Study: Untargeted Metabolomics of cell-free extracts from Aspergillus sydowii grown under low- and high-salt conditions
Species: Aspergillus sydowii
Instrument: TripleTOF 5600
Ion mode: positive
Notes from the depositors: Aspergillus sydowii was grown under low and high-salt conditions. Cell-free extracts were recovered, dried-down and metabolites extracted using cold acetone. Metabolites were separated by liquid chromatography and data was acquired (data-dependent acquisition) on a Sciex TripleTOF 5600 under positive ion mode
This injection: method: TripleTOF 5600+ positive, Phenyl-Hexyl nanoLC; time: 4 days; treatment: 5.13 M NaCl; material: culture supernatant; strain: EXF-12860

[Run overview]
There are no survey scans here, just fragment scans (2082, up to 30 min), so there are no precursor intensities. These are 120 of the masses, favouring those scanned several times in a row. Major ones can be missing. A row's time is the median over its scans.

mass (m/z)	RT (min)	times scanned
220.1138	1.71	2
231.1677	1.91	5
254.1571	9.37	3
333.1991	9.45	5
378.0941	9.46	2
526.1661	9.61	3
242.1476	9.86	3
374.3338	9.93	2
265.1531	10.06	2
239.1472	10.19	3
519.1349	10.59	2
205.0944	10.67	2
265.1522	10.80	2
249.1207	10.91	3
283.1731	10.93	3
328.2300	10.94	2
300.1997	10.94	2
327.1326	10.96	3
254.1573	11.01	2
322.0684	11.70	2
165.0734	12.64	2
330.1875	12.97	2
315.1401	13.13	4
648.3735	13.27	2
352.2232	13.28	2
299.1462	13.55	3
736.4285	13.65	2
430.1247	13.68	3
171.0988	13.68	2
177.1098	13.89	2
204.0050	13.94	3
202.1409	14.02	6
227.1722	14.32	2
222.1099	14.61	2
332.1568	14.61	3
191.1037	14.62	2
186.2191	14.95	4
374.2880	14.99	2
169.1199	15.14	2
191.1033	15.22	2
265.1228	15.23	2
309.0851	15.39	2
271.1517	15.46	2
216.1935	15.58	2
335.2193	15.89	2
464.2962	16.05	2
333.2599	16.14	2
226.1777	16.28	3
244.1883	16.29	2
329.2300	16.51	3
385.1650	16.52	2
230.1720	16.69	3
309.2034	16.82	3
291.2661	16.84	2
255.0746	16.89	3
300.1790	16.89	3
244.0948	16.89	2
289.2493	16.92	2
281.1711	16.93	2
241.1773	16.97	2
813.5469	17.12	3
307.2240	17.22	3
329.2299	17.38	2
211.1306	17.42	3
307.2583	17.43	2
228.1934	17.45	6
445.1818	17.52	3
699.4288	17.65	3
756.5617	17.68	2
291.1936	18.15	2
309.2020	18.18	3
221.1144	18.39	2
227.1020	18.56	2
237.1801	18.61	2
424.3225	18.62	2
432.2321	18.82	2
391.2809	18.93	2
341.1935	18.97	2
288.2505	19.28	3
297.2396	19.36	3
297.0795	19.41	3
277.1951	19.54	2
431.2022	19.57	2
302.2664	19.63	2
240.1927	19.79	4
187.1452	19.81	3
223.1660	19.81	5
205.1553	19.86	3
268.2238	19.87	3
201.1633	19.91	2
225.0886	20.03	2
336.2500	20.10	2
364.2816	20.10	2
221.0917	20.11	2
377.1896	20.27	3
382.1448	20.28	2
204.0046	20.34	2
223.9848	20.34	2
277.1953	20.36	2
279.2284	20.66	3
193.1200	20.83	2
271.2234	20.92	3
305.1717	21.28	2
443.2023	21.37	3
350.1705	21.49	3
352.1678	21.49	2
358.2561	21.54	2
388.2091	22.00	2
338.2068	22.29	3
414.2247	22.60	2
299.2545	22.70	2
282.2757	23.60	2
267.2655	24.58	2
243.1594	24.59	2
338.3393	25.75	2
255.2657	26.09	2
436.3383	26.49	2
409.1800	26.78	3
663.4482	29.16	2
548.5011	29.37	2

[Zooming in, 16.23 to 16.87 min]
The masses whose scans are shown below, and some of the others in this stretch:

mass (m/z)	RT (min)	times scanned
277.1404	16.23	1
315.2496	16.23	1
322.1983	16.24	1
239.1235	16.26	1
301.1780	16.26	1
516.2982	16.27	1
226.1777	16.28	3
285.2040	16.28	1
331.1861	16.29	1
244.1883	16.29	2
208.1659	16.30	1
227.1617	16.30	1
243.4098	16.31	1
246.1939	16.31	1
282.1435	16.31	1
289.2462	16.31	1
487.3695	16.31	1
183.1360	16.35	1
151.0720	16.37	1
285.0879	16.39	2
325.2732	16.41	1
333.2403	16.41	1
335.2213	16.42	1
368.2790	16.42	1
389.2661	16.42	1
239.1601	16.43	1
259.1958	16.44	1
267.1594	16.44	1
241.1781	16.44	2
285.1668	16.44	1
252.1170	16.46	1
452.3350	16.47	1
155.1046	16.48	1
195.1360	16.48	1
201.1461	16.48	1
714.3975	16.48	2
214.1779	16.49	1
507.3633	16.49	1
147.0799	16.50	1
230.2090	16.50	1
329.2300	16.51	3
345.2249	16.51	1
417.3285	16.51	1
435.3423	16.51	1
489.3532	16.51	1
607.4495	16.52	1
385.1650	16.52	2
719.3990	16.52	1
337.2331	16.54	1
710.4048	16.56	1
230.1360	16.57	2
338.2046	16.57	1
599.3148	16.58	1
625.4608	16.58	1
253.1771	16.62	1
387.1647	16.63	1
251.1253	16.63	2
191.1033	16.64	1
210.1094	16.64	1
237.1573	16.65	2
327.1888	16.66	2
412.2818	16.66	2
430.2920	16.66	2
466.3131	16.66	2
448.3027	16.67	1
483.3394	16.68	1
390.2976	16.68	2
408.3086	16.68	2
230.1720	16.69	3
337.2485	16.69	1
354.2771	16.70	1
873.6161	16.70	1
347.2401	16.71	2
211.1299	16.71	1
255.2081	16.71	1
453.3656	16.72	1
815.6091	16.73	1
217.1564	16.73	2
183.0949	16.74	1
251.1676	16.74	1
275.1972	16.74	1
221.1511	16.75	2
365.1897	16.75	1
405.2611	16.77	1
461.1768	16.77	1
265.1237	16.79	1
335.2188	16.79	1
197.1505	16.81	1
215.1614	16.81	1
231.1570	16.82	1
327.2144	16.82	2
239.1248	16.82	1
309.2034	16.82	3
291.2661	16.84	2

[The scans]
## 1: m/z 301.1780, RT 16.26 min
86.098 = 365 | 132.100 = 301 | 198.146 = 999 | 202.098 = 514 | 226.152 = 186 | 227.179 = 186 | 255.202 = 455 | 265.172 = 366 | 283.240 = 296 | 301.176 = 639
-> Losses from the precursor: C2H2O3 to 227.179.

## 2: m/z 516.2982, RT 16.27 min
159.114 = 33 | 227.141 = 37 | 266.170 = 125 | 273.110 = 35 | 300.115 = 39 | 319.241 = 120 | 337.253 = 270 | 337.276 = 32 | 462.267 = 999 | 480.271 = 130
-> Level 2: Taurocholic acid | C26H45NO7S | [M+H]+ | C(C)(CCC(=O)NCCS(=O)(=O)O)C1CCC2C3C(O)CC4CC(O)CCC4(C)C3CC(O)C12C.
Assigned peaks:
- 319.241 C24H31+
- 462.267 C26H40NO4S+

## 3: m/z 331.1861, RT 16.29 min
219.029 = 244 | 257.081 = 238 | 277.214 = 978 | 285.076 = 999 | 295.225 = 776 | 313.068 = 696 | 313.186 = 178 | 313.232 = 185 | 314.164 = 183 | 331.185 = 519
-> Unassigned.

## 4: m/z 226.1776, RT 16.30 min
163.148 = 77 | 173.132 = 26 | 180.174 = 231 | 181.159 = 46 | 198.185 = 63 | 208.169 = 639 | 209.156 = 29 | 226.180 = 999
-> Ion formula C13H24NO2+; adduct and structure open. Confidence 0.99.
Assigned peaks:
- 163.148 C12H19+
- 173.132 C13H17+
- 180.174 C12H22N+
- 181.159 C12H21O+
- 198.185 C12H24NO+
- 208.169 C13H22NO+
- 226.180 C13H24NO2+ (precursor)

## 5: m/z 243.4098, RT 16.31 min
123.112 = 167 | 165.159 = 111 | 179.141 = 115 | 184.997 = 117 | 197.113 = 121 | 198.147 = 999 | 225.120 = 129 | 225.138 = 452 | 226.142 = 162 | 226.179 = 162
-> No annotation.

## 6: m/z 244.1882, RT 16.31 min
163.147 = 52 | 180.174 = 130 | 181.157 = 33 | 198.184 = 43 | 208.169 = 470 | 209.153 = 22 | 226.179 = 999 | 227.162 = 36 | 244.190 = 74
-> Ion formula C13H26NO3+; adduct and structure open. Confidence 1.00.
Assigned peaks:
- 163.147 C12H19+
- 180.174 C12H22N+
- 198.184 C12H24NO+
- 208.169 C13H22NO+
- 226.179 C13H24NO2+
- 244.190 C13H26NO3+ (precursor)

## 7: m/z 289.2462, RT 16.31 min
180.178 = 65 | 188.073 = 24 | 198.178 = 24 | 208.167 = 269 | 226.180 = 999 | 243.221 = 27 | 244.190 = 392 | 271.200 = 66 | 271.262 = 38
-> Likely formula C15H29NO3 ([M+NH4]+, ion C15H33N2O3+). This scan alone may not settle the call. Confidence 0.80.
Assigned peaks:
- 226.180 C13H24NO2+
- 244.190 C13H26NO3+
Possible structures for C15H29NO3 [M+NH4]+ (probability):
- N-Dodecanoyl-N-methylglycine, CCCCCCCCCCCC(=O)N(C)CC(=O)O (0.13)
- 7-(octanoylamino)heptanoic acid, CCCCCCCC(=O)NCCCCCCC(=O)O (0.03)
- 7-(octylamino)-7-oxoheptanoic acid, CCCCCCCCNC(=O)CCCCCC(=O)O (0.03)
- other (0.81)

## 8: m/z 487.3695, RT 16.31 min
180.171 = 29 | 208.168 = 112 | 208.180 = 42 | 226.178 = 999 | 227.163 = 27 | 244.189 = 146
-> Ion formula C26H51N2O6+; adduct and structure open. Confidence 0.97.
Assigned peaks:
- 208.168 C13H22NO+
- 226.178 C13H24NO2+
- 244.189 C13H26NO3+

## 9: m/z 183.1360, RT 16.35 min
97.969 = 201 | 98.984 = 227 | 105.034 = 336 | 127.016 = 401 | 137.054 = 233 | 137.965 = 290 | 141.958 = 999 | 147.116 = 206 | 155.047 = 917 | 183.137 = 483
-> Likely formula C11H18O2 ([M+H]+, ion C11H19O2+).

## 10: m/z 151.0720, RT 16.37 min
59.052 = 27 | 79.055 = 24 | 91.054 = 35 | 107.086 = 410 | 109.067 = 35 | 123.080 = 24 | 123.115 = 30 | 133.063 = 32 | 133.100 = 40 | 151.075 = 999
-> No annotation.

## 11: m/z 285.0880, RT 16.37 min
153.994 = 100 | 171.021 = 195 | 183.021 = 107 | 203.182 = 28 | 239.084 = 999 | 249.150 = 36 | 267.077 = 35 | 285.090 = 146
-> Likely formula C12H16N2O4S ([M+H]+, ion C12H17N2O4S+). Confidence 0.99. Likely class: Carboxylic acids and derivatives.
Assigned peaks:
- 153.994 C6H4NO2S+
- 171.021 C6H7N2O2S+
- 183.021 C7H7N2O2S+
- 239.084 C11H15N2O2S+
- 285.090 C12H17N2O4S+ (precursor)
Possible structures for C12H16N2O4S [M+H]+ (probability):
- CCC(C)C(NC(=O)c1cc(C(N)=O)cs1)C(=O)O (0.19)
- 3-methyl-2-[(2-nitrophenyl)sulfanylamino]pentanoic acid, CCC(C)C(NSc1ccccc1[N+](=O)[O-])C(=O)O (0.12)
- other (0.69)

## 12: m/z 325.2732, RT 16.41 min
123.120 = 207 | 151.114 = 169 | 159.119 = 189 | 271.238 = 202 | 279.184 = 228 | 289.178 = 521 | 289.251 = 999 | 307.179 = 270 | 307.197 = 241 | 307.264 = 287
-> Tentative composition C20H37O3+. This scan alone may not settle the call.

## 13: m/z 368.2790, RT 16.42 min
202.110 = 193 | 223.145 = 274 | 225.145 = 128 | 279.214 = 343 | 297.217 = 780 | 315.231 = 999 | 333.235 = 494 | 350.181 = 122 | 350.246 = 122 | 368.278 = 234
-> Tentative composition C21H38NO4+.

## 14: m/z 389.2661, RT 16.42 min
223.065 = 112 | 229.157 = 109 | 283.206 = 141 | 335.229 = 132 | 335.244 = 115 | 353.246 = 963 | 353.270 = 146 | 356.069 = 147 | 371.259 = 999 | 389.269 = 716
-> Likely formula C24H36O4 ([M+H]+, ion C24H37O4+). Confidence 0.92.
Assigned peaks:
- 283.206 C20H27O+
- 353.246 C24H33O2+
- 371.259 C24H35O3+
- 389.269 C24H37O4+ (precursor)
Possible structures (probability):
- 3,12-Diketocholanic acid, CC(CCC(=O)O)C1CCC2C3CCC4CC(=O)CCC4(C)C3CC(=O)C12C as [M+H]+ (0.25)
- 3beta-Hydroxy-11-oxo-5beta-chol-8-en-24-oic Acid, CC(CCC(=O)O)C1CCC2C3=C(C(=O)CC21C)C1(C)CCC(O)CC1CC3 as [M+H]+ (0.12)
- 7-Ketodeoxycholic acid, CC(CCC(=O)O)C1CCC2C3C(=O)CC4CC(O)CCC4(C)C3CC(O)C12C as [M+H-H2O]+ (0.09)
- 3alpha-Hydroxy-15-oxo-5beta-chol-8-en-24-oic Acid, CC(CCC(=O)O)C1CC(=O)C2C3=C(CCC21C)C1(C)CCC(O)CC1CC3 as [M+H]+ (0.08)
- 3beta-Hydroxy-7-oxochol-5-en-24-oic Acid, CC(CCC(=O)O)C1CCC2C3C(=O)C=C4CC(O)CCC4(C)C3CCC12C as [M+H]+ (0.04)
- other (0.42)

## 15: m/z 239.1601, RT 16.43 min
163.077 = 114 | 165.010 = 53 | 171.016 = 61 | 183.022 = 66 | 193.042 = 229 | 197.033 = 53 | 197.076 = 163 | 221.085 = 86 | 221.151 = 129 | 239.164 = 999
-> Losses from the precursor: H2O to 221.151.

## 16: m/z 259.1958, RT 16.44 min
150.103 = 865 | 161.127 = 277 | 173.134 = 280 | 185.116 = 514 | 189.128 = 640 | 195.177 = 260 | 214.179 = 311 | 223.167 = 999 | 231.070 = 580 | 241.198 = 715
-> Unknown.

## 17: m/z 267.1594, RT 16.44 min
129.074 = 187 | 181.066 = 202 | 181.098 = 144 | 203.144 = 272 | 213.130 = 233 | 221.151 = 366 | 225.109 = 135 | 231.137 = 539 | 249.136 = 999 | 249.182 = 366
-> Losses from the precursor: 3 H2O to 213.130, CH2O2 + H2O to 203.144.

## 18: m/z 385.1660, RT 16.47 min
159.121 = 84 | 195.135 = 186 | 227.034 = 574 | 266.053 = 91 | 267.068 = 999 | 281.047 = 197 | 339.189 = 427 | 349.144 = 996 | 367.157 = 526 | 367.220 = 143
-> Losses from the precursor: H2O to 367.157.

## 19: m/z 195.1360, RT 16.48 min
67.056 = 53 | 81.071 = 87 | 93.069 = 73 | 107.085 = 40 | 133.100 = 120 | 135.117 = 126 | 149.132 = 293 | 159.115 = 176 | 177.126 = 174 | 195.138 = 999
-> Ion formula C12H19O2+; adduct and structure open. Confidence 1.00.
Assigned peaks:
- 81.071 C6H9+
- 93.069 C7H9+
- 107.085 C8H11+
- 135.117 C10H15+
- 149.132 C11H17+
- 177.126 C12H17O+
- 195.138 C12H19O2+ (precursor)

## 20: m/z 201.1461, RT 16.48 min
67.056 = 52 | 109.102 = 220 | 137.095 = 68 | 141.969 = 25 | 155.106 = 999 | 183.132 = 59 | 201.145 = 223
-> Tentative composition C11H21O3+. The call may need more than this one scan. Confidence 0.64.
Assigned peaks:
- 137.095 C9H13O+
- 155.106 C9H15O2+

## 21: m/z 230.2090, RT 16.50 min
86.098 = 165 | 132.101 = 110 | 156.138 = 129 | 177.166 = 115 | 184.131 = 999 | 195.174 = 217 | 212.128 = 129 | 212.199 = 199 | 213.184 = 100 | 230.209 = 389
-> Likely formula C13H27NO2 ([M+H]+, ion C13H28NO2+).

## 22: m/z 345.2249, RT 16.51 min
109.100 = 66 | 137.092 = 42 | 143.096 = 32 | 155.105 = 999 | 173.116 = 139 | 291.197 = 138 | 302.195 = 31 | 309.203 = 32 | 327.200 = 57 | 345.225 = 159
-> Fragments with one fitting formula: 109.100 C8H13+. Tentative formulas, best first: C18H33O6+ 0.29.

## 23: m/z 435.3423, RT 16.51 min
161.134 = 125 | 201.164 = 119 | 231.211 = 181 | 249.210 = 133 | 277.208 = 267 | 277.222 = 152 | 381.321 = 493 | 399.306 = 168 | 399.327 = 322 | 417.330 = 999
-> Tentative composition C27H47O4+.

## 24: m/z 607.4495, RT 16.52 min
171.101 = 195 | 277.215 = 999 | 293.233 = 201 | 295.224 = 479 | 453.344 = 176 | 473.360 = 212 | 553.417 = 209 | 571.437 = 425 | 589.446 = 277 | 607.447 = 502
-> No confident match or formula.

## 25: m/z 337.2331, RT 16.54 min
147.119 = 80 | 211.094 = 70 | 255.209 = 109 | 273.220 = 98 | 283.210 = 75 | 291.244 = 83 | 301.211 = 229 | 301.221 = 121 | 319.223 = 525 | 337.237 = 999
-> Tentative composition C20H33O4+.

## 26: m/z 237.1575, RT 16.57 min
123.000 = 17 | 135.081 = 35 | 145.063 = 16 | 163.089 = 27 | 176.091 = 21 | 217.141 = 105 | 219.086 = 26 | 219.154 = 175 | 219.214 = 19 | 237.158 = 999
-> Tentative composition C13H21N2O2+.

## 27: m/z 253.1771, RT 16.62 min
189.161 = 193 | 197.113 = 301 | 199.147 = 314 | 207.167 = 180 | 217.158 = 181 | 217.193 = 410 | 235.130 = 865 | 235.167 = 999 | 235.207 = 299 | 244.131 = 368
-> Losses from the precursor: 2 H2O to 217.158, 3 H2O to 199.147.

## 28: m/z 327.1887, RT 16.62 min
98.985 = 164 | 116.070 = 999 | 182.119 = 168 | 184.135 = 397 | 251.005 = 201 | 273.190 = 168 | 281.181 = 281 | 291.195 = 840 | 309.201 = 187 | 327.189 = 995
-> Tentative composition C16H27N2O5+.

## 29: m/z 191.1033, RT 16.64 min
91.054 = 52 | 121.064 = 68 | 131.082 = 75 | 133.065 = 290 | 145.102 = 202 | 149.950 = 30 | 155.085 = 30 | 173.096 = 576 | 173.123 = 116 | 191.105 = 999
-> No confident match or formula.

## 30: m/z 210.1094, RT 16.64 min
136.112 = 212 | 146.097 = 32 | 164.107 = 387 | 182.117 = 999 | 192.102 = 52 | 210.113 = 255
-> Likely formula C11H15NO3 ([M+H]+, ion C11H16NO3+). Confidence 0.75.
Assigned peaks:
- 136.112 C9H14N+
- 164.107 C10H14NO+
- 182.117 C10H16NO2+
- 192.102 C11H14NO2+
- 210.113 C11H16NO3+ (precursor)

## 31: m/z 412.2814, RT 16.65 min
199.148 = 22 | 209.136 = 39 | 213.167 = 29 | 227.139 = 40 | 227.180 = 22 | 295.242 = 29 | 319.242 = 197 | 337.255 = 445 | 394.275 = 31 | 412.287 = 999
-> Tentative composition C26H38NO3+. May be an in-source fragment.

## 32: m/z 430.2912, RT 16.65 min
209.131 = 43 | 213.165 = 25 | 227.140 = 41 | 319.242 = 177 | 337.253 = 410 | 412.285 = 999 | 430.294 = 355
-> [M+H-2H2O]+ of C26H43NO6, probably glycocholic acid, CC(CCC(=O)NCC(=O)O)C1CCC2C3C(O)CC4CC(O)CCC4(C)C3CC(O)C12C. Confidence 0.87.
Assigned peaks:
- 209.131 C16H17+
- 319.242 C24H31+
- 337.253 C24H33O+
- 412.285 C26H38NO3+
- 430.294 C26H40NO4+ (precursor)
Possible structures for C26H43NO6 [M+H-2H2O]+ (probability):
- glycocholic acid, CC(CCC(=O)NCC(=O)O)C1CCC2C3C(O)CC4CC(O)CCC4(C)C3CC(O)C12C (0.87)
- other (0.13)

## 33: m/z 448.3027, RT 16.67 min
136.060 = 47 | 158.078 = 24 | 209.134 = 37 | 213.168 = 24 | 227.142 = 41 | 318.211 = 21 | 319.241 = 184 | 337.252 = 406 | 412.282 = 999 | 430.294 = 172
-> Elutes with scan 32, and together they fit one molecule, C26H43NO6, as [M+H-2H2O]+ there and [M+H-H2O]+ here. Putatively glycocholic acid (C26H43NO6, [M+H-H2O]+): CC(CCC(=O)NCC(=O)O)C1CCC2C3C(O)CC4CC(O)CCC4(C)C3CC(O)C12C.
Assigned peaks:
- 227.142 C16H19O+
- 319.241 C24H31+
- 337.252 C24H33O+
- 412.282 C26H38NO3+
- 430.294 C26H40NO4+

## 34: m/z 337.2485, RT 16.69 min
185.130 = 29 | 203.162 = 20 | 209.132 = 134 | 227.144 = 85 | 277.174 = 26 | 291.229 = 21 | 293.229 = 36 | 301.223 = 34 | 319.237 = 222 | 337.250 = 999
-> Tentative composition C24H33O+. May be an in-source fragment.

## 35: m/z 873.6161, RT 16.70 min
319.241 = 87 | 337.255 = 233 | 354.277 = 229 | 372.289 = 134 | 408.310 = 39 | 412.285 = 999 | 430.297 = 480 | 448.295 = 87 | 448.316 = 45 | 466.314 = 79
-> Likely formula C50H81NO10 ([M+NH4]+, ion C50H85N2O10+). Confidence 0.72.
Assigned peaks:
- 319.241 C24H31+
- 354.277 C24H36NO+
- 372.289 C24H38NO2+
- 412.285 C26H38NO3+
- 466.314 C26H44NO6+
Possible structures (probability):
- CC(CCC(=O)NCC(=O)OC1CCC2(C)C(C1)CC(O)C1C2CC(O)C2(C)C(C(C)CCC(=O)O)CCC12)C1CCC2C3C(O)CC4CC(O)CCC4(C)C3CC(O)C12C as [M+NH4]+ (0.20)
- CC(CCC(=O)NC(O)C(O)NC(=O)CCC(C)C1CCC2C3C(O)CC4CC(O)CCC4(C)C3CC(O)C12C)C1CCC2C3C(O)CC4CC(O)CCC4(C)C3CC(O)C12C as [M+H]+ (in silico) (0.06)
- CC(CCC(=O)OC1CCC2(C)C(C1)CC(O)C1C2CC(O)C2(C)C(C(C)CCC(=O)NCC(=O)O)CCC12)C1CCC2C3C(O)CC4CC(O)CCC4(C)C3CC(O)C12C as [M+NH4]+ (0.05)
- other (0.69)

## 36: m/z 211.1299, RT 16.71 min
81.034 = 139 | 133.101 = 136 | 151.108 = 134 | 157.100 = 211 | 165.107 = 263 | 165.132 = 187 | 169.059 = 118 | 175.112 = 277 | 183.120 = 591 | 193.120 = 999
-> Losses from the precursor: H2O to 193.120, 3 H2O to 157.100.

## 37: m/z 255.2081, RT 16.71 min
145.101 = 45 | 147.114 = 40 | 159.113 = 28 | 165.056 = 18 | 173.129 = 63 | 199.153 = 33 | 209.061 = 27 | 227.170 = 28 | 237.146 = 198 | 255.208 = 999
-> Tentative composition C19H27+. The call may need more than this one scan.

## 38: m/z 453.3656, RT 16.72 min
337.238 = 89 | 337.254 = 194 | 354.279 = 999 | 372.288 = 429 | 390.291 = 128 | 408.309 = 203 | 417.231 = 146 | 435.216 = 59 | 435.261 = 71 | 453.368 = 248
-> Losses from the precursor: C2H7N to 408.309. Tentative formulas, best first: C26H49N2O4+ 0.34.

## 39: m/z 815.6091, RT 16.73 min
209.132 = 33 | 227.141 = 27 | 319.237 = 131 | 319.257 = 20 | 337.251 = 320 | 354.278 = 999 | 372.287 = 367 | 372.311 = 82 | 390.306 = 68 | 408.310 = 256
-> Tentative composition C48H83N2O8+. Confidence 0.87.
Assigned peaks:
- 319.237 C19H31N2O2+
- 337.251 C24H33O+
- 354.278 C24H36NO+
- 372.287 C24H38NO2+
- 372.311 C21H42NO4+
- 408.310 C24H42NO4+

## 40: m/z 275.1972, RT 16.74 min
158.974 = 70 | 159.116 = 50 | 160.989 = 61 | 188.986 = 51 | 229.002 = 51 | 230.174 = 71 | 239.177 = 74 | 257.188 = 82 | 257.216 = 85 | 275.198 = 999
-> Tentative composition C18H27O2+.

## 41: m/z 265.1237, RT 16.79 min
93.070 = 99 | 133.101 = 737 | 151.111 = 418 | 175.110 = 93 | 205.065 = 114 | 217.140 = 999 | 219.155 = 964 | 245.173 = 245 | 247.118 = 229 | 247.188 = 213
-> Fragments with one fitting formula: 133.101 C10H13+, 93.070 C7H9+.

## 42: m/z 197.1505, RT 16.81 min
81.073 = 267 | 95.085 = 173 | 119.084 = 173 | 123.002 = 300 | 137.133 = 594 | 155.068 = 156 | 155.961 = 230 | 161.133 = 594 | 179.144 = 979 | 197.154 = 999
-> Not annotated.

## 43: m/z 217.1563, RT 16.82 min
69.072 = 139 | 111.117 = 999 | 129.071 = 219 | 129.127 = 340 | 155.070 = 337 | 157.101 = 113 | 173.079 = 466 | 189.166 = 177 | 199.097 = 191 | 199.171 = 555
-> Fragments with one fitting formula: 157.101 C12H13+, 111.117 C8H15+.

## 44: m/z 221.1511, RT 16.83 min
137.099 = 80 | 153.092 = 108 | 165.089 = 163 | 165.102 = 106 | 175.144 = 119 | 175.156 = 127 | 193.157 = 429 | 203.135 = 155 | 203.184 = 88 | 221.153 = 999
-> Tentative composition C14H21O2+.

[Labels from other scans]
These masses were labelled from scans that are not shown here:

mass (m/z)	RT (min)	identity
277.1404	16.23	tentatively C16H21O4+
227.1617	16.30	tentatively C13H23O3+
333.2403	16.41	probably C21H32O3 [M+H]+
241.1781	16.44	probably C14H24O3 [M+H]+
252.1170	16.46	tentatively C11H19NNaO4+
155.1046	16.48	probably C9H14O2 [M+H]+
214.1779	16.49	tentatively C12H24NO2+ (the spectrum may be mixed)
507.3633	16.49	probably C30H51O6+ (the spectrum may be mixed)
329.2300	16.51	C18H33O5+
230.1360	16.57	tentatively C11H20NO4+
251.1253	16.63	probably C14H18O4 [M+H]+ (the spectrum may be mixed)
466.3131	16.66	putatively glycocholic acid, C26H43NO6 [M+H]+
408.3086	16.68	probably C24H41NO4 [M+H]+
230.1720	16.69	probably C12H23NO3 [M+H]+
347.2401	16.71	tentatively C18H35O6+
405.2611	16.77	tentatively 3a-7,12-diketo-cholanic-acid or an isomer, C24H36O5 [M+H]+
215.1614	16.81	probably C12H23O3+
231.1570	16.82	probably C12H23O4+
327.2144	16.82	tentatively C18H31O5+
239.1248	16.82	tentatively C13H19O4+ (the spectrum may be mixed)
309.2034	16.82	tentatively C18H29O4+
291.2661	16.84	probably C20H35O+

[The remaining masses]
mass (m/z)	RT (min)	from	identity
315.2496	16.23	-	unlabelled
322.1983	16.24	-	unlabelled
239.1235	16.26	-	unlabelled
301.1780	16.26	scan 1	unlabelled
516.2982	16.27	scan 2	putatively Taurocholic acid, C26H45NO7S [M+H]+
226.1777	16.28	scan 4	C13H24NO2+
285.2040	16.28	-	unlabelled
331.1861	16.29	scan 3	unlabelled
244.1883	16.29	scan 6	C13H26NO3+
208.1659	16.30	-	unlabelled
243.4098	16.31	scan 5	unlabelled
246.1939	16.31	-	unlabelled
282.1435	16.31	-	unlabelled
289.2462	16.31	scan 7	probably C15H29NO3 [M+NH4]+
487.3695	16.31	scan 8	C26H51N2O6+
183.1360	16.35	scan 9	probably C11H18O2 [M+H]+
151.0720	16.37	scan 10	unlabelled
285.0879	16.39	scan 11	probably C12H16N2O4S [M+H]+
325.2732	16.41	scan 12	tentatively C20H37O3+
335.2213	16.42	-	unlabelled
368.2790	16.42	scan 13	tentatively C21H38NO4+
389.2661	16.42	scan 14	probably C24H36O4 [M+H]+
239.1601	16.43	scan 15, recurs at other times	unlabelled (perhaps background, or a peak's tail)
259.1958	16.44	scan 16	unlabelled
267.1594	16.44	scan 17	unlabelled
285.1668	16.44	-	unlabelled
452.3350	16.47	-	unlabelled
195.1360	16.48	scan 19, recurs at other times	C12H19O2+ (perhaps background, or a peak's tail)
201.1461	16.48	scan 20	tentatively C11H21O3+
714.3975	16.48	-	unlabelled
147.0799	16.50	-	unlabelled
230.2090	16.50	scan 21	probably C13H27NO2 [M+H]+
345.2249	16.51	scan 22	unlabelled
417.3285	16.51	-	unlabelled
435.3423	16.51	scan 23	tentatively C27H47O4+
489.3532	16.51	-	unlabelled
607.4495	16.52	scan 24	unlabelled
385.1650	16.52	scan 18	unlabelled
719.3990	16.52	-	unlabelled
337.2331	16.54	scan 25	tentatively C20H33O4+
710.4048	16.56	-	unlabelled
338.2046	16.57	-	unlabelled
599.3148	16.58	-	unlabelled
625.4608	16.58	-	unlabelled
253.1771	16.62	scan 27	unlabelled
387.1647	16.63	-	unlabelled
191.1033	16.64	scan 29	unlabelled
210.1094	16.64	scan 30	probably C11H15NO3 [M+H]+
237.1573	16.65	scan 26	tentatively C13H21N2O2+
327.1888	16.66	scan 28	tentatively C16H27N2O5+
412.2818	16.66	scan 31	tentatively C26H38NO3+
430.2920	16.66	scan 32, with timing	probably [M+H-2H2O]+ of the molecule that gives 466.3131 (putatively glycocholic acid)
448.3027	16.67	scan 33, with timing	probably [M+H-H2O]+ of the molecule that gives 466.3131 (putatively glycocholic acid)
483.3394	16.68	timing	probably [M+NH4]+ of the molecule that gives 466.3131 (putatively glycocholic acid)
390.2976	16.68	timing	probably [M+H-H2O]+ of the molecule that gives 408.3086 (C24H41NO4)
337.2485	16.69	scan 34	tentatively C24H33O+
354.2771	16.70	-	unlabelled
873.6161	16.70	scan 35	probably C50H81NO10 [M+NH4]+
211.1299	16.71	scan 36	unlabelled
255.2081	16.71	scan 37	tentatively C19H27+
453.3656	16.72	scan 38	unlabelled
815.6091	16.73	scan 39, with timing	probably [2M+H]+ of the molecule that gives 408.3086 (C24H41NO4)
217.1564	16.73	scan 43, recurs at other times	unlabelled (perhaps background, or a peak's tail)
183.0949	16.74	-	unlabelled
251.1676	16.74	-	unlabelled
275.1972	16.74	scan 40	tentatively C18H27O2+
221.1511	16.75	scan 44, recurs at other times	tentatively C14H21O2+ (perhaps background, or a peak's tail)
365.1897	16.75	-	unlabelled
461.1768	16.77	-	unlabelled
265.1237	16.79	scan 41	unlabelled
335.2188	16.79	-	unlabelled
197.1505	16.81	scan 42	unlabelled

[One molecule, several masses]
- At 16.66 min, 4 masses probably come from one molecule, putatively glycocholic acid (C26H43NO6): 466.3131 [M+H]+, 483.3394 [M+NH4]+, 448.3027 [M+H-H2O]+ and 430.2920 [M+H-2H2O]+.
- At 16.68 min, 3 masses probably come from one molecule, C24H41NO4: 408.3086 [M+H]+, 390.2976 [M+H-H2O]+ and 815.6091 [2M+H]+.